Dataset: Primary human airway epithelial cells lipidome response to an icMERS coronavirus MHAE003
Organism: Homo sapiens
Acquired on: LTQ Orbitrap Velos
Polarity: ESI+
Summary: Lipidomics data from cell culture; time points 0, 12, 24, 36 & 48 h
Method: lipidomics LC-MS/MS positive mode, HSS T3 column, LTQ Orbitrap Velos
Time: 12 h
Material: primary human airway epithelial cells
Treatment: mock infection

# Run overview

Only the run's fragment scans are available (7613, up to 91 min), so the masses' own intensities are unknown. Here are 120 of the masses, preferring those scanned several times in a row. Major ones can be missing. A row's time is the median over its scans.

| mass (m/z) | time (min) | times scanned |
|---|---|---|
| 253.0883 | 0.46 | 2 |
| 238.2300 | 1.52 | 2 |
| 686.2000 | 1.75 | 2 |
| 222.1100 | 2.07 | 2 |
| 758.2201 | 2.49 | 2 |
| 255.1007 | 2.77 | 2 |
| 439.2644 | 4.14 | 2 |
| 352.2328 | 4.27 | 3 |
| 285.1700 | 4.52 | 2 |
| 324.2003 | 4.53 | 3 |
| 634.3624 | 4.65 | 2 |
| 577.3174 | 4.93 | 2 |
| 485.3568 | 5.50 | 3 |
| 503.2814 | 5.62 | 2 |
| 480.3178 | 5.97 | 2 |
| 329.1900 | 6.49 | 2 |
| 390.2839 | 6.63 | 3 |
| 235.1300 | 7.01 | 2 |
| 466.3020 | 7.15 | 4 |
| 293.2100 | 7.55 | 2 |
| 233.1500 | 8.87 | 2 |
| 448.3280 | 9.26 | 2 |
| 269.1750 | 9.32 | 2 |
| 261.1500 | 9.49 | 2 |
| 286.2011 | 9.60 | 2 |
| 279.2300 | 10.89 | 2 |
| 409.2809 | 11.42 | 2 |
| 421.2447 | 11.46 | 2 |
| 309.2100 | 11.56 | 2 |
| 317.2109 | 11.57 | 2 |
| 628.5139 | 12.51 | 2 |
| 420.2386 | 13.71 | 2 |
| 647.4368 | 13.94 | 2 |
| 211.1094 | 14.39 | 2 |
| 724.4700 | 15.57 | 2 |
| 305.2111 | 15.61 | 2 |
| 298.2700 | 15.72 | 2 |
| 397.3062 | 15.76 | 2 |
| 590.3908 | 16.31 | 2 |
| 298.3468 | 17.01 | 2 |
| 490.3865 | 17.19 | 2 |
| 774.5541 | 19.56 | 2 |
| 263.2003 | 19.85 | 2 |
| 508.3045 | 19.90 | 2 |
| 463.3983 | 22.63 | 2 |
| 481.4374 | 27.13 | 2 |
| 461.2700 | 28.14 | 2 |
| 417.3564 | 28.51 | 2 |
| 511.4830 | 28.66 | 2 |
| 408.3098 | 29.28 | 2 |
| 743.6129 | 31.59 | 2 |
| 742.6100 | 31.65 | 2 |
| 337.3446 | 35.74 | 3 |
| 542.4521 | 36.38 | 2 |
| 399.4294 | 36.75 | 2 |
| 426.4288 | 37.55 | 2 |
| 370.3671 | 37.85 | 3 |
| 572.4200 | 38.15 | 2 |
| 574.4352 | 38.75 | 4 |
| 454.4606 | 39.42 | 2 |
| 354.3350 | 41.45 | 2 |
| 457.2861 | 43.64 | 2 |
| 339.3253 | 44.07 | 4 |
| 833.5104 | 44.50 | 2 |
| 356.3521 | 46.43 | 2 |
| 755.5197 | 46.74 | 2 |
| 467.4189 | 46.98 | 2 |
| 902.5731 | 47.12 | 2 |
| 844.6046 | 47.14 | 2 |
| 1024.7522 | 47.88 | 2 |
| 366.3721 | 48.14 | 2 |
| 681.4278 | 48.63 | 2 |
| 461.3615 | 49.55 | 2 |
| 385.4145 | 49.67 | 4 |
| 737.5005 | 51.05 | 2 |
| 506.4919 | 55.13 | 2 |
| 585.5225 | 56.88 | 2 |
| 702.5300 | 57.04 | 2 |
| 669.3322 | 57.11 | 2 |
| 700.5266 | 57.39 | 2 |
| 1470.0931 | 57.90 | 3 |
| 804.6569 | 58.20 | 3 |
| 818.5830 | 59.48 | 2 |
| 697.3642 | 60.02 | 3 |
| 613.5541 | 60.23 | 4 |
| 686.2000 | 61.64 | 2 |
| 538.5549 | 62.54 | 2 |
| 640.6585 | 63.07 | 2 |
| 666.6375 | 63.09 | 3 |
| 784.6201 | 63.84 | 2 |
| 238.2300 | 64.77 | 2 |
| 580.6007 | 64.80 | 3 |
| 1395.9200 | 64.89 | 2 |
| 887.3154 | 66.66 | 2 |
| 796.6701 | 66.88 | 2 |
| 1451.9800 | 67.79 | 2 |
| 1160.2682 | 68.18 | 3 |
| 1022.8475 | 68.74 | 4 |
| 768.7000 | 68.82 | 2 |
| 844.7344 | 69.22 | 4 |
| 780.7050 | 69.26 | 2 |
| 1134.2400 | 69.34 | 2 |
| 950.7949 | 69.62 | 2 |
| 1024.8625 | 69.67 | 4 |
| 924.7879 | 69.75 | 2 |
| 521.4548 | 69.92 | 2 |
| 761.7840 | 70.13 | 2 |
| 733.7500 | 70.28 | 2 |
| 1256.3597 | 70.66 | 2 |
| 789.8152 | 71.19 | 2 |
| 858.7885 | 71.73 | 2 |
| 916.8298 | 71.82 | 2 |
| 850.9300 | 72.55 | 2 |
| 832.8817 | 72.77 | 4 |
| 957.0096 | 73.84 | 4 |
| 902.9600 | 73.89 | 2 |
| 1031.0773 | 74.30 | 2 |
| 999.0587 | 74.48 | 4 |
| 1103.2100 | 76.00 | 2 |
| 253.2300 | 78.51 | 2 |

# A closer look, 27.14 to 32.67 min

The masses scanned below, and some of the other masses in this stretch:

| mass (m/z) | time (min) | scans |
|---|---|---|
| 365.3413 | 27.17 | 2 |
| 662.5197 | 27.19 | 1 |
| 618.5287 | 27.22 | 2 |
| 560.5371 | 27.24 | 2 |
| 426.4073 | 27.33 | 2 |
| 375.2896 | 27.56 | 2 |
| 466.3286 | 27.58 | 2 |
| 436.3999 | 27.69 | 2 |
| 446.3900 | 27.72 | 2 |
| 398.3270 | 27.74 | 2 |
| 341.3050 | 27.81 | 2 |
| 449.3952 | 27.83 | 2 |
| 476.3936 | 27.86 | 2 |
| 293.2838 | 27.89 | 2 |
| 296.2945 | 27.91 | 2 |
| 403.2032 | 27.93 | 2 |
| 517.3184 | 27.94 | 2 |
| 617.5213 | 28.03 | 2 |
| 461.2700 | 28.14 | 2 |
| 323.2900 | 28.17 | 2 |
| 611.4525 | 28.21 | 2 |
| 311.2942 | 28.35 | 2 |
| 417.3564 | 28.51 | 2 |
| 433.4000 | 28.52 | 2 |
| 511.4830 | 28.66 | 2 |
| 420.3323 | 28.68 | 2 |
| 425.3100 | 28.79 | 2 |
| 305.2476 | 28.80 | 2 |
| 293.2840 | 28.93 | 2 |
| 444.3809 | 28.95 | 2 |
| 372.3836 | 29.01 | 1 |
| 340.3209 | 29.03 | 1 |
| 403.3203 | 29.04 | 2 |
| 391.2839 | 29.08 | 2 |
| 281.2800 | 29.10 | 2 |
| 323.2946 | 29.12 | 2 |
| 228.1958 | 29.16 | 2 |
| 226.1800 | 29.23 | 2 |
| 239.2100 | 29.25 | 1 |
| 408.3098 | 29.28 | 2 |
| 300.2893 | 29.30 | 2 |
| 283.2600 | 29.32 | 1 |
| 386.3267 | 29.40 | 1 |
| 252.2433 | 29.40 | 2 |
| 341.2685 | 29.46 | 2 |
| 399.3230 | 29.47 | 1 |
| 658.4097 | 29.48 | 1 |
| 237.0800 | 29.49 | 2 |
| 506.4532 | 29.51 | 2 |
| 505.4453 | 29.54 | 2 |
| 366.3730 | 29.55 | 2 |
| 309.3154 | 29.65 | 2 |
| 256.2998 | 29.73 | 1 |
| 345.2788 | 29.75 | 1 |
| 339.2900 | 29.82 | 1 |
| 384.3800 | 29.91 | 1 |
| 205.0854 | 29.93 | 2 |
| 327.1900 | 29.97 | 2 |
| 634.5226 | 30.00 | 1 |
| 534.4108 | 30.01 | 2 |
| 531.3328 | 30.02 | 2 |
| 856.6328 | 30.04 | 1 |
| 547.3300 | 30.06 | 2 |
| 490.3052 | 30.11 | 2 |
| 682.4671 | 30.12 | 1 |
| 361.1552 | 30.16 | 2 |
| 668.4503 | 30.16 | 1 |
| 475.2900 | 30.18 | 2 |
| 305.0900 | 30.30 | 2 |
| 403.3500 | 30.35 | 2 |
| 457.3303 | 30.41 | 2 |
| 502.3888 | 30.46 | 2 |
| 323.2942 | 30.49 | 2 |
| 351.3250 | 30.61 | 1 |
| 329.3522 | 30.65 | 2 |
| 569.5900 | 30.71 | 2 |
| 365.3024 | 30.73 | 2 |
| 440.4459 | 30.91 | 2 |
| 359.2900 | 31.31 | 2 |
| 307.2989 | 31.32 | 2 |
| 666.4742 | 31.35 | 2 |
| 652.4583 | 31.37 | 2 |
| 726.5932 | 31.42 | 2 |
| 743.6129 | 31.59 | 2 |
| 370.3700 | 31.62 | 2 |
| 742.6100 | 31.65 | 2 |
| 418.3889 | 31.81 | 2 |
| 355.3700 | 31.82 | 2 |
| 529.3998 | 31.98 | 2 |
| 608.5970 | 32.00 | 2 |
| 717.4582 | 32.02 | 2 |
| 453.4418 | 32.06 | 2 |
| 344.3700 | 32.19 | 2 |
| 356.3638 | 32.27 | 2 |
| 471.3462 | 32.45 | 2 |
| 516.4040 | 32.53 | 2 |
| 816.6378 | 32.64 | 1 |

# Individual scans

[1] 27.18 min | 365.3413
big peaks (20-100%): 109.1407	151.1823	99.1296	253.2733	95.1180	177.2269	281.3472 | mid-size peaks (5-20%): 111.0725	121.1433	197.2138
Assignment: The ion is C24H45O2+. This scan alone may not settle the call. Some main peaks are unassigned, so the spectrum may be mixed.

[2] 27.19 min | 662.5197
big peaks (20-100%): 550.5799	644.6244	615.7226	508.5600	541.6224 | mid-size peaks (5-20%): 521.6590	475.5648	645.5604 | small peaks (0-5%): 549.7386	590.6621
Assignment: Likely inorganic or metal-containing ion. This scan alone may not settle the call.

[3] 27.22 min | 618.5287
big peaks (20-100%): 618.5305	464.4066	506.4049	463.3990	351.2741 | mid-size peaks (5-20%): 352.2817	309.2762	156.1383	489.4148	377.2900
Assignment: Likely inorganic or metal-containing ion. This scan alone may not settle the call.

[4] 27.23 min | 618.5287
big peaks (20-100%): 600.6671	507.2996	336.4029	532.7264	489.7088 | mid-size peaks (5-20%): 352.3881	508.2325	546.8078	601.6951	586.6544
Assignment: Likely inorganic or metal-containing ion. This scan alone may not settle the call.

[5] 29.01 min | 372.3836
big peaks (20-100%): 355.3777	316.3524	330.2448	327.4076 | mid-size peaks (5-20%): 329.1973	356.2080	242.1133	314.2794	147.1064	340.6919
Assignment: Ion formula probably C23H50NO2+. This scan alone may not settle the call. Some main peaks are unassigned, so the spectrum may be mixed.

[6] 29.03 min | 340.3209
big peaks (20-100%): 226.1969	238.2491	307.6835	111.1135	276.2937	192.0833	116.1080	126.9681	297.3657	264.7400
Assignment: Ion formula probably C21H42NO2+. Some main peaks are unassigned, so the spectrum may be mixed.

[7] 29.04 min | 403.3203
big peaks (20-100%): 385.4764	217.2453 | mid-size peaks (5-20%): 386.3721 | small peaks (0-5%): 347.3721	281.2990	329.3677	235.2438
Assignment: Ion formula probably C26H43O3+. This scan alone may not settle the call. Some main peaks are unassigned, so the spectrum may be mixed.

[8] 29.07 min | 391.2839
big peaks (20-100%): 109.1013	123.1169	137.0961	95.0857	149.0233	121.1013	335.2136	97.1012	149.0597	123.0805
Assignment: C24H39O4+; most likely C24H38O4 as [M+H]+. No structure assigned.

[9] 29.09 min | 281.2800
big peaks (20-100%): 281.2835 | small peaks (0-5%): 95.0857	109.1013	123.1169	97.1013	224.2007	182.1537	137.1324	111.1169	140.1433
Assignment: Unassigned.

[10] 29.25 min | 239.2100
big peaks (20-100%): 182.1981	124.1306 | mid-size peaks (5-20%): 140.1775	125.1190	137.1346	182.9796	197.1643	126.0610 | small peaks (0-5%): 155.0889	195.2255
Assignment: Ion formula probably C14H27N2O+. This scan alone may not settle the call. Some main peaks are unassigned, so the spectrum may be mixed.

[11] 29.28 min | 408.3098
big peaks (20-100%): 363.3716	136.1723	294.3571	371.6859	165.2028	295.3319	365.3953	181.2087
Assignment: Ion formula probably C24H42NO4+. Some main peaks are unassigned, so the spectrum may be mixed.

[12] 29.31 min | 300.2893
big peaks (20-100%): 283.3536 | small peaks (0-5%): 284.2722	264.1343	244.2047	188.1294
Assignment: The ion is C18H38NO2+. Some main peaks are unassigned, so the spectrum may be mixed.

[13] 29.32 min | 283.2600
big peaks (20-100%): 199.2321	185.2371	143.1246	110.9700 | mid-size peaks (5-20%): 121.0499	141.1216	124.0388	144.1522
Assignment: Ion formula probably C18H35O2+. This scan alone may not settle the call. Some main peaks are unassigned, so the spectrum may be mixed.

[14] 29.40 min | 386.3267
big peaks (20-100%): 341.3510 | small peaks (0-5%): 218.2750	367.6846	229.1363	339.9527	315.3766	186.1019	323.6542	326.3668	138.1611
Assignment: Ion formula probably C22H44NO4+. This scan alone may not settle the call. Some main peaks are unassigned, so the spectrum may be mixed.

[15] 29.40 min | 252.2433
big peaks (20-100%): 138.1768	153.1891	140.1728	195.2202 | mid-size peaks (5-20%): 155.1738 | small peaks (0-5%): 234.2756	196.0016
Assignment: The ion is C15H30N3+. This scan alone may not settle the call. Some main peaks are unassigned, so the spectrum may be mixed.

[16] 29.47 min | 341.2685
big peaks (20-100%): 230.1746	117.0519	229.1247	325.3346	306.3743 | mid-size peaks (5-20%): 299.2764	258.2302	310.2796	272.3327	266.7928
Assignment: Ion formula probably C20H37O4+. This ion alone may not settle the call. Some main peaks are unassigned, so the spectrum may be mixed.

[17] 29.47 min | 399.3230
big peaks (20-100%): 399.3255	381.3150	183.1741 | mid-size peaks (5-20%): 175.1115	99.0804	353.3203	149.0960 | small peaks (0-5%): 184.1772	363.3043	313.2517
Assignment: Losses from the precursor: H2O to 381.3150. Ion formula probably C27H43O2+.

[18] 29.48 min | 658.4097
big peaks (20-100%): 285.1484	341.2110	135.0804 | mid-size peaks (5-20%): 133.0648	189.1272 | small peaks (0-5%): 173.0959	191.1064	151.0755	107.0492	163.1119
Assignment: C41H56NO6+; most likely C41H52O6 as [M+NH4]+. No structure assigned. Class: Benzene and substituted derivatives.
Ranked candidates for C41H52O6 [M+NH4]+:
CC(C)(C)c1ccc(OCC(O)COc2ccc(C(C)(C)c3ccc(OCC(O)COc4ccc(C(C)(C)C)cc4)cc3)cc2)cc1 (in silico) 22%
something else 78%

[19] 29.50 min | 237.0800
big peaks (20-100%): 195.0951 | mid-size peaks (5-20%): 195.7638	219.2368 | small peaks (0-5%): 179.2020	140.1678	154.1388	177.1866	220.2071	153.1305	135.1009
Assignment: Ion formula probably C10H13N4OS+. This scan alone may not settle the call. Some main peaks are unassigned, so the spectrum may be mixed.

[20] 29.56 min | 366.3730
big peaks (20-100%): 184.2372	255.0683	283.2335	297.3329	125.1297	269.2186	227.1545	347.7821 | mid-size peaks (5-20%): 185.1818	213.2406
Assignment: The ion is C24H48NO+. This scan alone may not settle the call. Some main peaks are unassigned, so the spectrum may be mixed.

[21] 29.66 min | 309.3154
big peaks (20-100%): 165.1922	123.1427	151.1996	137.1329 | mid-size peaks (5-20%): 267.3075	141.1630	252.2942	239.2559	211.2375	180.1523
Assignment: Ion formula probably C21H41O+. This scan alone may not settle the call.

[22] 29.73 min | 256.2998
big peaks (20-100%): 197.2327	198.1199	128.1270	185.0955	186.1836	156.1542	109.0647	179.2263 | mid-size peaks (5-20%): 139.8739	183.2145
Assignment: Ion formula probably C17H38N+. Some main peaks are unassigned, so the spectrum may be mixed.

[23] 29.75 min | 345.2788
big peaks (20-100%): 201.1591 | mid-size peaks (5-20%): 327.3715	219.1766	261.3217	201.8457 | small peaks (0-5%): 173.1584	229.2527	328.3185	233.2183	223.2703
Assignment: Ion formula probably C23H37O2+. This scan alone may not settle the call. Some main peaks are unassigned, so the spectrum may be mixed.

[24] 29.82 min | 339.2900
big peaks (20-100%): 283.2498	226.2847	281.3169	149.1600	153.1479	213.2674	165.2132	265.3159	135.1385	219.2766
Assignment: Ion formula probably C21H39O3+. This scan alone may not settle the call.

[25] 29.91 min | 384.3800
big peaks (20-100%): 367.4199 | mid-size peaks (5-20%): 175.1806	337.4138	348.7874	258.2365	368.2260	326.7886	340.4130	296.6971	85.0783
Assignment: Ion formula probably C24H50NO2+. This scan alone may not settle the call. Some main peaks are unassigned, so the spectrum may be mixed.

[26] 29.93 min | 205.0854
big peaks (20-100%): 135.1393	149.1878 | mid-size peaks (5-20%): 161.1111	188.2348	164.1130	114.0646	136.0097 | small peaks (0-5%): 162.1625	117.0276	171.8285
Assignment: The ion is C12H13O3+. This scan alone may not settle the call. Some main peaks are unassigned, so the spectrum may be mixed.

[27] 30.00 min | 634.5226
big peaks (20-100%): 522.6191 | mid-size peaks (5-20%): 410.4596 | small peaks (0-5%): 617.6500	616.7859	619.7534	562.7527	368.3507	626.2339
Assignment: Likely inorganic or metal-containing ion. This scan alone may not settle the call.

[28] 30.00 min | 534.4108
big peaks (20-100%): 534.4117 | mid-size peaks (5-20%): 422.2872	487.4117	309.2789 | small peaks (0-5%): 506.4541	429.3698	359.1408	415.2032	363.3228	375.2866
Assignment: C30H57NNaO5+; most likely C30H57NO5 as [M+Na]+. No structure assigned.

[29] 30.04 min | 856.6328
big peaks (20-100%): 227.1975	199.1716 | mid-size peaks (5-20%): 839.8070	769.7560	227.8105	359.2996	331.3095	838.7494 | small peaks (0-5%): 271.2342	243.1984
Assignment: Ion formula probably C44H90NO14+. This scan alone may not settle the call. Some main peaks are unassigned, so the spectrum may be mixed.

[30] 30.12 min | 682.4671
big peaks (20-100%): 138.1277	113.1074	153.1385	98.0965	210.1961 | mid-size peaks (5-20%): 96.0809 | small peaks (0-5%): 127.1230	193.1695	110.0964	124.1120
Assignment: Small ions: 153.1385 C9H17N2+, 138.1277 C9H16N+, 113.1074 C6H13N2+, 98.0965 C6H12N+, 96.0809 C6H10N+.

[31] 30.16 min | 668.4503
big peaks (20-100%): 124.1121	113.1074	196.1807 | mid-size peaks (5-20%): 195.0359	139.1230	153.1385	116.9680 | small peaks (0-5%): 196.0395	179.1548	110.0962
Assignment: Small ions: 153.1385 C9H17N2+, 139.1230 C8H15N2+, 124.1121 C8H14N+, 113.1074 C6H13N2+.

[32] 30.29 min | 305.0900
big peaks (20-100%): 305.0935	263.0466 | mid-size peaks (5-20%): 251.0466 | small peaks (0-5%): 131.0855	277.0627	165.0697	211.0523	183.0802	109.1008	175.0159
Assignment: Candidate ion formulas, none certain: C15H14FN2O4+ 0.13; C18H13N2O3+ 0.09.

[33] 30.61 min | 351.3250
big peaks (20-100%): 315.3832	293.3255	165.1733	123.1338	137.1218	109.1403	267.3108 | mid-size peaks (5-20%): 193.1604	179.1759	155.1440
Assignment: Small ions: 155.1440 C10H19O+.

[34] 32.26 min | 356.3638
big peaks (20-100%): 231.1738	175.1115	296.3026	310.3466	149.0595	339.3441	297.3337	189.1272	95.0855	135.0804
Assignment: Small ions: 95.0855 C7H11+.

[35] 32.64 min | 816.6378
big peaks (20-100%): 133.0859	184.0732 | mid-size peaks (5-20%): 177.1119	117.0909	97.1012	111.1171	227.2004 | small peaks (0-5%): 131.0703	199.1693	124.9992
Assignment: Small ions: 111.1171 C8H15+, 97.1012 C7H13+.

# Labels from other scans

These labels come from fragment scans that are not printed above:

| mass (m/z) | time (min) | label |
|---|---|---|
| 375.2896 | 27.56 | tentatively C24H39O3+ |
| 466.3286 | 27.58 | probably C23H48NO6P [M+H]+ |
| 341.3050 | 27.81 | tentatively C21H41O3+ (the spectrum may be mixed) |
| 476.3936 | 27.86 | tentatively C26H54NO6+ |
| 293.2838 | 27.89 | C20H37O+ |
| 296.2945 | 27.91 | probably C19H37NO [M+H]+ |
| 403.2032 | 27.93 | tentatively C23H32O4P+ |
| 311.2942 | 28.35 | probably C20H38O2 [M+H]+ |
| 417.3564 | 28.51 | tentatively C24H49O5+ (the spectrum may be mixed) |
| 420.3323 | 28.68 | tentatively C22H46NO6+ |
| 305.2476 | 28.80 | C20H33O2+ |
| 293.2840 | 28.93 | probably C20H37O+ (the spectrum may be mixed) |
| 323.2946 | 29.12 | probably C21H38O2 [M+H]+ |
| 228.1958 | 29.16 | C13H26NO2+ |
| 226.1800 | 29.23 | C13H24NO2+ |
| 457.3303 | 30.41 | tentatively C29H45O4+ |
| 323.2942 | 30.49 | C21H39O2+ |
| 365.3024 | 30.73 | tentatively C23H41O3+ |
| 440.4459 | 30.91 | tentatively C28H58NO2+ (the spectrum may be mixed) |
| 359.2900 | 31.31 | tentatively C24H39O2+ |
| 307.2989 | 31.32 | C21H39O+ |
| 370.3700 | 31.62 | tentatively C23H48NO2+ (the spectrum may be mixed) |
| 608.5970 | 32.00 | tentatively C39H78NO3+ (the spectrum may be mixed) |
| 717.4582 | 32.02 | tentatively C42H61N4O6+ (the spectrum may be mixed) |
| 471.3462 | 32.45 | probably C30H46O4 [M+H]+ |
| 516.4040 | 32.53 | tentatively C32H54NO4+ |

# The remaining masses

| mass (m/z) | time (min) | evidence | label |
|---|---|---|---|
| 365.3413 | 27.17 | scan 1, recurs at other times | probably C24H45O2+ (the spectrum may be mixed) (perhaps background, or a peak's tail) |
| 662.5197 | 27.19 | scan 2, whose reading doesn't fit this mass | unlabelled |
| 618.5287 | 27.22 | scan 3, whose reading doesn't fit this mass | unlabelled |
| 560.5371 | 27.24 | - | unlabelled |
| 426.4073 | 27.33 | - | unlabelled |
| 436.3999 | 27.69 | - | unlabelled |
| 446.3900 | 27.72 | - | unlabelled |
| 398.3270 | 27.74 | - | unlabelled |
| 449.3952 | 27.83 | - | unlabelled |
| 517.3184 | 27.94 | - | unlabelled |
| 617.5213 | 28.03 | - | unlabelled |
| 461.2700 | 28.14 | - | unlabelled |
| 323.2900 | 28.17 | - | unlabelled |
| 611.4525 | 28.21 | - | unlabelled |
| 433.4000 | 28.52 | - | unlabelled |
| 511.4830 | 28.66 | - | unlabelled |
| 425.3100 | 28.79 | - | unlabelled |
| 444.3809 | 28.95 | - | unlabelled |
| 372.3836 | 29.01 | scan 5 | tentatively C23H50NO2+ (the spectrum may be mixed) |
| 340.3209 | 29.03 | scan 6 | tentatively C21H42NO2+ (the spectrum may be mixed) |
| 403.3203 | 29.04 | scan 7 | tentatively C26H43O3+ (the spectrum may be mixed) |
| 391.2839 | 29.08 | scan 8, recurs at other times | probably C24H38O4 [M+H]+ (perhaps background, or a peak's tail) |
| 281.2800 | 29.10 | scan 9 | unlabelled |
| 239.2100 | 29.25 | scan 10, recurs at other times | tentatively C14H27N2O+ (the spectrum may be mixed) (perhaps background, or a peak's tail) |
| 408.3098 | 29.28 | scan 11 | tentatively C24H42NO4+ (the spectrum may be mixed) |
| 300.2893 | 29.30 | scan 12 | probably C18H38NO2+ (the spectrum may be mixed) |
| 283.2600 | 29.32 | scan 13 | tentatively C18H35O2+ (the spectrum may be mixed) |
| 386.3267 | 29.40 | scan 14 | tentatively C22H44NO4+ (the spectrum may be mixed) |
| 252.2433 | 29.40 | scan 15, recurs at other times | probably C15H30N3+ (the spectrum may be mixed) (perhaps background, or a peak's tail) |
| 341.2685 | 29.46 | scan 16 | tentatively C20H37O4+ (the spectrum may be mixed) |
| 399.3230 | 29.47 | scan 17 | tentatively C27H43O2+ |
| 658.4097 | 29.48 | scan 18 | probably C41H52O6 [M+NH4]+ |
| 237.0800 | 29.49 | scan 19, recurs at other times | tentatively C10H13N4OS+ (the spectrum may be mixed) (perhaps background, or a peak's tail) |
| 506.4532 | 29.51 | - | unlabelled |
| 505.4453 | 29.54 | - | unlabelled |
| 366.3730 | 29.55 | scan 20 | probably C24H48NO+ (the spectrum may be mixed) |
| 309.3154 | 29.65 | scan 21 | tentatively C21H41O+ |
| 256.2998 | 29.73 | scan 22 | tentatively C17H38N+ (the spectrum may be mixed) |
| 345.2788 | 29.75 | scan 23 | tentatively C23H37O2+ (the spectrum may be mixed) |
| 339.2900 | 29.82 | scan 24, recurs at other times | tentatively C21H39O3+ (perhaps background, or a peak's tail) |
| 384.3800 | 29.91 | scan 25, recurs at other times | tentatively C24H50NO2+ (the spectrum may be mixed) (perhaps background, or a peak's tail) |
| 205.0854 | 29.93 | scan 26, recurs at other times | probably C12H13O3+ (the spectrum may be mixed) (perhaps background, or a peak's tail) |
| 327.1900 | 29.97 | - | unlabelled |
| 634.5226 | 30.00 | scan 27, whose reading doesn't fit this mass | unlabelled |
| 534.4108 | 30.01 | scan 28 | probably C30H57NO5 [M+Na]+ |
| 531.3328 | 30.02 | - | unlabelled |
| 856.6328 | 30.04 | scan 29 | tentatively C44H90NO14+ (the spectrum may be mixed) |
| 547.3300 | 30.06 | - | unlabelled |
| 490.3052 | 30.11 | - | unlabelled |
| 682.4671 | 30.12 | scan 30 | unlabelled |
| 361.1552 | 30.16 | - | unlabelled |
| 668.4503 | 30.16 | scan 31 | unlabelled |
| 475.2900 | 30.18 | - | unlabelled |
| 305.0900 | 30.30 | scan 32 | unlabelled |
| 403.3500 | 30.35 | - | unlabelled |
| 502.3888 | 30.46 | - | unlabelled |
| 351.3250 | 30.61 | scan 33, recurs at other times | unlabelled (perhaps background, or a peak's tail) |
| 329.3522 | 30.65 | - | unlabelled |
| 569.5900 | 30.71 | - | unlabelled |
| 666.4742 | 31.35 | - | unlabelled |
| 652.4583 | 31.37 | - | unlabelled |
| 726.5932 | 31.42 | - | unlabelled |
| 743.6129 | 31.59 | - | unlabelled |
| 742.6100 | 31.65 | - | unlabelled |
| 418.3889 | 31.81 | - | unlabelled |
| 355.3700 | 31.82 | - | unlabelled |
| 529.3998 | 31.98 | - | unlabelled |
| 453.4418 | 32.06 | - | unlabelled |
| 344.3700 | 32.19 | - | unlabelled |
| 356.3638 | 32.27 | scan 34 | unlabelled |
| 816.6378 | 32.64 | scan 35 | unlabelled |